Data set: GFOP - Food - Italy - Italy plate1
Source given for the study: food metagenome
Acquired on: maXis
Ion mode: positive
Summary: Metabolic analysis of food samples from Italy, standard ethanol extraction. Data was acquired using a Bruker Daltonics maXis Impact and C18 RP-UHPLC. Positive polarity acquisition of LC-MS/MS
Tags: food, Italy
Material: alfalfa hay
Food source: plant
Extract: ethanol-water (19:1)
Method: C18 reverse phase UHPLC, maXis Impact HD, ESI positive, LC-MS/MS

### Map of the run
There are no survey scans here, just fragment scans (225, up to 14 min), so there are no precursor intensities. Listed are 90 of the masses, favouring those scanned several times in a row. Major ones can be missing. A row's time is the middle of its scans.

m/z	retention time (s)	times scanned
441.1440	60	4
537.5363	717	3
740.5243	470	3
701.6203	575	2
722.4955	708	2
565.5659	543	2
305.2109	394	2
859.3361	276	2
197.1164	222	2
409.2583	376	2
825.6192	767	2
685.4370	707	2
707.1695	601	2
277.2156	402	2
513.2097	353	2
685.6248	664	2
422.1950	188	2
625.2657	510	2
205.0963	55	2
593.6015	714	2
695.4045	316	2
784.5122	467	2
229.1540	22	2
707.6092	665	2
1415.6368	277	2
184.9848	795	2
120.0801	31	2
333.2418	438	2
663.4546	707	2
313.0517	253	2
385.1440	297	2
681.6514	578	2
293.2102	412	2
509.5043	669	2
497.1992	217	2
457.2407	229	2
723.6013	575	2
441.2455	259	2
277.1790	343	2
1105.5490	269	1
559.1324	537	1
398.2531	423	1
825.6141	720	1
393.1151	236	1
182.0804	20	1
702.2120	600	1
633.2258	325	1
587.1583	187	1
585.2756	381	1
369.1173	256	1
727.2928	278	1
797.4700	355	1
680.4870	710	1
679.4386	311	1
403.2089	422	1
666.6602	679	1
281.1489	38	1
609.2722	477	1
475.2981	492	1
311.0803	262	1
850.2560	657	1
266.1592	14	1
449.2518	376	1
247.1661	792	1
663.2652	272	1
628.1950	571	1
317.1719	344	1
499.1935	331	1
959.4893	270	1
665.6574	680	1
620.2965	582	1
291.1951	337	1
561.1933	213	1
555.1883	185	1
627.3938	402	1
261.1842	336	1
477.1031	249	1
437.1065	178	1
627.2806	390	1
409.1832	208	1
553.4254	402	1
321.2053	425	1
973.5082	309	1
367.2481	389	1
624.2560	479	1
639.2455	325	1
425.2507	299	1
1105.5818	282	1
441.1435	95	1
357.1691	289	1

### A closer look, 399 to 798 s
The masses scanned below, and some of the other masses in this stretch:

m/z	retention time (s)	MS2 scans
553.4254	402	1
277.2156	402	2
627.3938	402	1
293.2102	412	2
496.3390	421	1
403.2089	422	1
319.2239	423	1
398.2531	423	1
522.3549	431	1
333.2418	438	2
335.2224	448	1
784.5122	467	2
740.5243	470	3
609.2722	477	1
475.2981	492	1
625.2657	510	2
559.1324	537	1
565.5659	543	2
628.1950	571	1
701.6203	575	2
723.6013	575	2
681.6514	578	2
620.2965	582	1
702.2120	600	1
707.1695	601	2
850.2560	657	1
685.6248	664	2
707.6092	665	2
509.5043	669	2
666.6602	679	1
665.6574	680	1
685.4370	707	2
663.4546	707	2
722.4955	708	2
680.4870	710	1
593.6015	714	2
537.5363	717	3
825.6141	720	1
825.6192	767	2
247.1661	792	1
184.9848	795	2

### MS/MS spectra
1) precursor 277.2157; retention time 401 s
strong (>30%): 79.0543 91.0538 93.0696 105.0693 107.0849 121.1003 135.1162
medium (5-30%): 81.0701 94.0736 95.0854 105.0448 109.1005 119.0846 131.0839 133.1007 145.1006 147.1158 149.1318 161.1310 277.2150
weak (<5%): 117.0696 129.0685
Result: The ion is C18H29O2+. Confidence 1.00.
Fragment ions:
  m/z 79.0543 C6H7+
  m/z 81.0701 C6H9+
  m/z 91.0538 C7H7+
  m/z 93.0696 C7H9+
  m/z 95.0854 C7H11+
  m/z 105.0693 C8H9+
  m/z 107.0849 C8H11+
  m/z 109.1005 C8H13+
  m/z 117.0696 C9H9+
  m/z 119.0846 C9H11+
  m/z 121.1003 C9H13+
  m/z 129.0685 C10H9+
  m/z 131.0839 C10H11+
  m/z 133.1007 C10H13+
  m/z 135.1162 C10H15+
  m/z 145.1006 C11H13+
  m/z 147.1158 C11H15+
  m/z 149.1318 C11H17+
  m/z 161.1310 C12H17+
  m/z 277.2150 precursor

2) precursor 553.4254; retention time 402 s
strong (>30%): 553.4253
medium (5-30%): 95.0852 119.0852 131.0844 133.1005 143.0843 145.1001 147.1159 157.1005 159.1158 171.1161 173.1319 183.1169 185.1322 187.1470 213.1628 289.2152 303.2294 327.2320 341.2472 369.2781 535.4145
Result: Best ion formula, uncertain: C36H57O4+. Confidence 0.69.
Fragment ions:
  m/z 95.0852 C7H11+
  m/z 119.0852 C9H11+
  m/z 131.0844 C10H11+
  m/z 133.1005 C10H13+
  m/z 143.0843 C11H11+
  m/z 145.1001 C11H13+
  m/z 147.1159 C11H15+
  m/z 157.1005 C12H13+
  m/z 159.1158 C12H15+
  m/z 171.1161 C13H15+
  m/z 173.1319 C13H17+
  m/z 183.1169 C14H15+
  m/z 185.1322 C14H17+
  m/z 187.1470 C14H19+
  m/z 213.1628 C16H21+
  m/z 289.2152 C19H29O2+
  m/z 303.2294 C20H31O2+
  m/z 341.2472 C23H33O2+
  m/z 369.2781 C25H37O2+
  m/z 553.4253 precursor

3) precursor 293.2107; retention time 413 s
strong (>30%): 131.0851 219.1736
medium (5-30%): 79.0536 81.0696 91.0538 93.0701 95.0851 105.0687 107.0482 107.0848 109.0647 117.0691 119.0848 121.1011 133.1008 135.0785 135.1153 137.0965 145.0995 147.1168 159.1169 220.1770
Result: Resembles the [M+H-H2O]+ spectrum of Walleminone (C=C1CC(O)C(O)C(C)C(=O)CC2C1CC2(C)C, m/z 235.1693); the precursor differs by +C3H6O. Ion formula C18H29O3+. The scaffold is a hypothesis.
Fragment ions:
  m/z 79.0536 C6H7+
  m/z 81.0696 C6H9+
  m/z 91.0538 C7H7+
  m/z 93.0701 C7H9+
  m/z 95.0851 C7H11+
  m/z 105.0687 C8H9+
  m/z 107.0848 C8H11+
  m/z 109.0647 C7H9O+
  m/z 117.0691 C9H9+
  m/z 119.0848 C9H11+
  m/z 121.1011 C9H13+
  m/z 131.0851 C10H11+
  m/z 133.1008 C10H13+
  m/z 135.1153 C10H15+
  m/z 145.0995 C11H13+
  m/z 147.1168 C11H15+
  m/z 159.1169 C12H15+
  m/z 219.1736 C15H23O+ loss of C3H6O2

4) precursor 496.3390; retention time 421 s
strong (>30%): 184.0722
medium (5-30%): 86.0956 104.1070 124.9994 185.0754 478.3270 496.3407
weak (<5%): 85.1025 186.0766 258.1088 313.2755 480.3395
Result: LPC 16:0, C24H50NO7P, [M+H]+; lysophosphatidylcholine by its class-specific fragments.
Fragment ions:
  m/z 86.0956 C5H12N+
  m/z 104.1070 C5H14NO+
  m/z 124.9994 C2H6O4P+
  m/z 184.0722 C5H15NO4P+
  m/z 478.3270 C24H49NO6P+ loss of H2O
  m/z 496.3407 precursor

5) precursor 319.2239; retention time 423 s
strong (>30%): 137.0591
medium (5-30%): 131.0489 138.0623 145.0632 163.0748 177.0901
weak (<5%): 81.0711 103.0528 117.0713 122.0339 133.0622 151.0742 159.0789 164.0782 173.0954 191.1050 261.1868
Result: Ion C20H31O3+, likely [M+H]+ of C20H30O3; structure open. Confidence 0.75.
Fragment ions:
  m/z 131.0489 C9H7O+
  m/z 137.0591 C8H9O2+
  m/z 145.0632 C10H9O+
  m/z 163.0748 C10H11O2+
  m/z 177.0901 C11H13O2+
Structure candidates for C20H30O3 [M+H]+, most likely first:
  1-(4-hydroxy-3-methoxyphenyl)-11-methyldodec-9-en-3-one, COc1cc(CCC(=O)CCCCCC=CC(C)C)ccc1O, p=0.12
  1-(4-hydroxy-3-methoxyphenyl)-11-methyldodec-8-en-3-one, COc1cc(CCC(=O)CCCCC=CCC(C)C)ccc1O, p=0.06
  1-(4-hydroxy-3-methoxyphenyl)-10-methyldodec-8-en-3-one, CCC(C)C=CCCCCC(=O)CCc1ccc(O)c(OC)c1, p=0.06
  other, p=0.76

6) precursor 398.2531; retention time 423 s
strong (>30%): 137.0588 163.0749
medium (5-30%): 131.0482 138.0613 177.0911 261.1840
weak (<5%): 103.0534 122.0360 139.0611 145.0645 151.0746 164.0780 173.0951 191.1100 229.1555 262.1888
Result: [M+NH4]+ of C21H32O6; a weak lead is Diacetoxy-6-gingerdiol, CCCCCC(CC(CCc1ccc(O)c(OC)c1)OC(C)=O)OC(C)=O or something close to it. Confidence 0.65. Likely class: Fatty Acyls.
Fragment ions:
  m/z 131.0482 C9H7O+
  m/z 137.0588 C8H9O2+
  m/z 145.0645 C10H9O+
  m/z 163.0749 C10H11O2+
  m/z 261.1840 C17H25O2+

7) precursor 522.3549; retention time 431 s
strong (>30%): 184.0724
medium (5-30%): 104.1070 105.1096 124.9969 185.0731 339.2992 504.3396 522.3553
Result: Level 3: LPC 18:1 | C26H52NO7P | [M+H]+.
Fragment ions:
  m/z 104.1070 C5H14NO+
  m/z 184.0724 C5H15NO4P+
  m/z 522.3553 precursor

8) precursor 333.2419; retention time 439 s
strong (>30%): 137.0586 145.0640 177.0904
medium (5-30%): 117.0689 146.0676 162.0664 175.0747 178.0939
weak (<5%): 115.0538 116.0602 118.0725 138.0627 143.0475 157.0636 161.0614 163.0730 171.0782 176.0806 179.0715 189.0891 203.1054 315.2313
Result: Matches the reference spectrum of 10-Gingerol. Formula C21H34O4, ion [M+H-H2O]+, structure CCCCCCCCCC(O)CC(=O)CCc1ccc(O)c(OC)c1. Branching and double-bond position are not determined by this spectrum. Compound class: Phenols.
Fragment ions:
  m/z 117.0689 C9H9+
  m/z 137.0586 C8H9O2+
  m/z 145.0640 C10H9O+
  m/z 162.0664 C10H10O2+•
  m/z 177.0904 C11H13O2+

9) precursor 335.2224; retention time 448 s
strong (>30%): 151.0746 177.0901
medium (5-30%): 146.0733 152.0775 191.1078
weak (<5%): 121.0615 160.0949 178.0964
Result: The ion is C20H31O4+. Confidence 1.00.
Fragment ions:
  m/z 151.0746 C9H11O2+
  m/z 177.0901 C11H13O2+

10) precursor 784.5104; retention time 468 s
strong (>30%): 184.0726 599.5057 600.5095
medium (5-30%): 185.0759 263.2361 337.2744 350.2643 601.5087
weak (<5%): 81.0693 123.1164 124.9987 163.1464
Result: Ion C42H75NO10P+, likely [M+H]+ of C42H74NO10P; structure open. Confidence 0.98. Likely class: Glycerophospholipids.
Fragment ions:
  m/z 184.0726 C5H15NO4P+
  m/z 263.2361 C18H31O+

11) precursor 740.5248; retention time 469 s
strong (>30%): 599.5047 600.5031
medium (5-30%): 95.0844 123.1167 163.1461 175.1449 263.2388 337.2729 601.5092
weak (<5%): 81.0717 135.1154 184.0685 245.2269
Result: Best ion formula, uncertain: C41H75NO8P+. A better scan would help confirm this.

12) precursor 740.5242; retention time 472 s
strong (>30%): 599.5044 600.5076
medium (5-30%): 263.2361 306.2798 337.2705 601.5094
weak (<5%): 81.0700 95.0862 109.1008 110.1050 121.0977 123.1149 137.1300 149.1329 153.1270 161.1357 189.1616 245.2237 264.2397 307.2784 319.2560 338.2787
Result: Level 3: PE 36:4 | C41H74NO8P | [M+H]+.
Fragment ions:
  m/z 263.2361 C18H31O+
  m/z 337.2705 C21H37O3+

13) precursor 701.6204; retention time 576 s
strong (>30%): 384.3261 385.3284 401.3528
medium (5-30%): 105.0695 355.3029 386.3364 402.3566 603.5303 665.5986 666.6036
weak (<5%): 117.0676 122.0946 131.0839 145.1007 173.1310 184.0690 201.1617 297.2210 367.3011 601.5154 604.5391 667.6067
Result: Best ion formula, uncertain: C44H81N2O4+. A better scan would help confirm this.

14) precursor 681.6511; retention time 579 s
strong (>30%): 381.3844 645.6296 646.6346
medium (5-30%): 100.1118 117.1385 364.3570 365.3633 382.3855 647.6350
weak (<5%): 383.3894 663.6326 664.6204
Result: Neutral losses: 2 H2O to 645.6296. Small ions: 117.1385 C6H17N2+, 100.1118 C6H14N+. Formula: undetermined. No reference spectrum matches.

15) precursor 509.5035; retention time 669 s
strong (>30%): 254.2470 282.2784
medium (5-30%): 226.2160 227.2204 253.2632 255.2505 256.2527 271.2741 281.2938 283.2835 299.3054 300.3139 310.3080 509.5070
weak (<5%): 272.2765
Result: [M+H]+ of C32H64N2O2; a weak lead is N-[2-(tetradecanoylamino)ethyl]hexadecanamide, CCCCCCCCCCCCCCCC(=O)NCCNC(=O)CCCCCCCCCCCCC or something close to it. Confidence 0.50. Likely class: Fatty Acyls.
Fragment ions:
  m/z 226.2160 C14H28NO+
  m/z 253.2632 C16H33N2+
  m/z 254.2470 C16H32NO+
  m/z 271.2741 C16H35N2O+
  m/z 281.2938 C18H37N2+
  m/z 282.2784 C18H36NO+
  m/z 299.3054 C18H39N2O+
  m/z 310.3080 C20H40NO+
  m/z 509.5070 precursor

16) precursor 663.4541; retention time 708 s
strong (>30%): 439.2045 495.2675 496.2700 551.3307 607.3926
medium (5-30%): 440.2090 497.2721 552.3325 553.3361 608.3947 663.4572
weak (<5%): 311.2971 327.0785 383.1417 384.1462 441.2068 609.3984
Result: Best ion formula, uncertain: C42H64O4P+. Another ion of the same compound would help confirm this.

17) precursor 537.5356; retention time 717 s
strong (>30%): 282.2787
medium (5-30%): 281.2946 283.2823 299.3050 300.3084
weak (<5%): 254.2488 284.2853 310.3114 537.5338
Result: [M+H]+ of C34H68N2O2; a weak lead is N-[2-(hexadecanoylamino)ethyl]hexadecanamide, CCCCCCCCCCCCCCCC(=O)NCCNC(=O)CCCCCCCCCCCCCCC or something close to it. Confidence 0.68. Likely class: Fatty Acyls.
Fragment ions:
  m/z 281.2946 C18H37N2+
  m/z 282.2787 C18H36NO+
  m/z 299.3050 C18H39N2O+
  m/z 537.5338 precursor

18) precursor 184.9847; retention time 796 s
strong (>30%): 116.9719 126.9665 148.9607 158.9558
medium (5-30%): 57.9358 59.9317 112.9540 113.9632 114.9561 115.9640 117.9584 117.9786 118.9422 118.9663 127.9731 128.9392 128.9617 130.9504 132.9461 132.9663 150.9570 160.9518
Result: Likely inorganic or metal-containing ion. Confidence 0.80.

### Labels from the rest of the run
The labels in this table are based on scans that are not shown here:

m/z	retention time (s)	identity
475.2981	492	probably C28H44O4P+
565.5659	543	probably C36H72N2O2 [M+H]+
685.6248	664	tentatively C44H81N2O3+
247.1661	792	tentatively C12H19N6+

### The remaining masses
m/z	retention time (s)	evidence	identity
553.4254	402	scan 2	tentatively C36H57O4+
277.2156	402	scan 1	C18H29O2+
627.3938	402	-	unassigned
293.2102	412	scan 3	C18H29O3+
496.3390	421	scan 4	LPC 16:0, C24H50NO7P [M+H]+
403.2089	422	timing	probably [M+Na]+ of the molecule that gives 398.2531 (tentatively Diacetoxy-6-gingerdiol or an isomer)
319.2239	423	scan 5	probably C20H30O3 [M+H]+
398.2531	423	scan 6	tentatively Diacetoxy-6-gingerdiol or an isomer, C21H32O6 [M+NH4]+
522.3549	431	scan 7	LPC 18:1, C26H52NO7P [M+H]+
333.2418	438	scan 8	putatively 10-Gingerol or an isomer, C21H34O4 [M+H-H2O]+
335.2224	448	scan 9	C20H31O4+
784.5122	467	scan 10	probably C42H74NO10P [M+H]+
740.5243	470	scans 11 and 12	PE 36:4, C41H74NO8P [M+H]+
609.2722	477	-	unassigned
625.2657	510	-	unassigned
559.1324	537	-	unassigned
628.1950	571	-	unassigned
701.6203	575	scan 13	tentatively C44H81N2O4+
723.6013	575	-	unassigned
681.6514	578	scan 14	unassigned
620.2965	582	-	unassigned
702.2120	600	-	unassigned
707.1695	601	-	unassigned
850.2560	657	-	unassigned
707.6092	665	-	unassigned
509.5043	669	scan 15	tentatively N-[2-(tetradecanoylamino)ethyl]hexadecanamide or an isomer, C32H64N2O2 [M+H]+, usually a lab contaminant
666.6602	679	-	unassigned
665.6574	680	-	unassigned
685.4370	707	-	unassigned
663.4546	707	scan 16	tentatively C42H64O4P+
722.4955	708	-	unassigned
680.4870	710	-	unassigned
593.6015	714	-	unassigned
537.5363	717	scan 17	tentatively N-[2-(hexadecanoylamino)ethyl]hexadecanamide or an isomer, C34H68N2O2 [M+H]+, usually a lab contaminant
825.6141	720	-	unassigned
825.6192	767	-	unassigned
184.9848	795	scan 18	probably an inorganic or metal-containing ion

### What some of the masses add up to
- At 423 s, 2 masses probably come from one molecule, tentatively Diacetoxy-6-gingerdiol or an isomer (C21H32O6): 398.2531 [M+NH4]+ and 403.2089 [M+Na]+.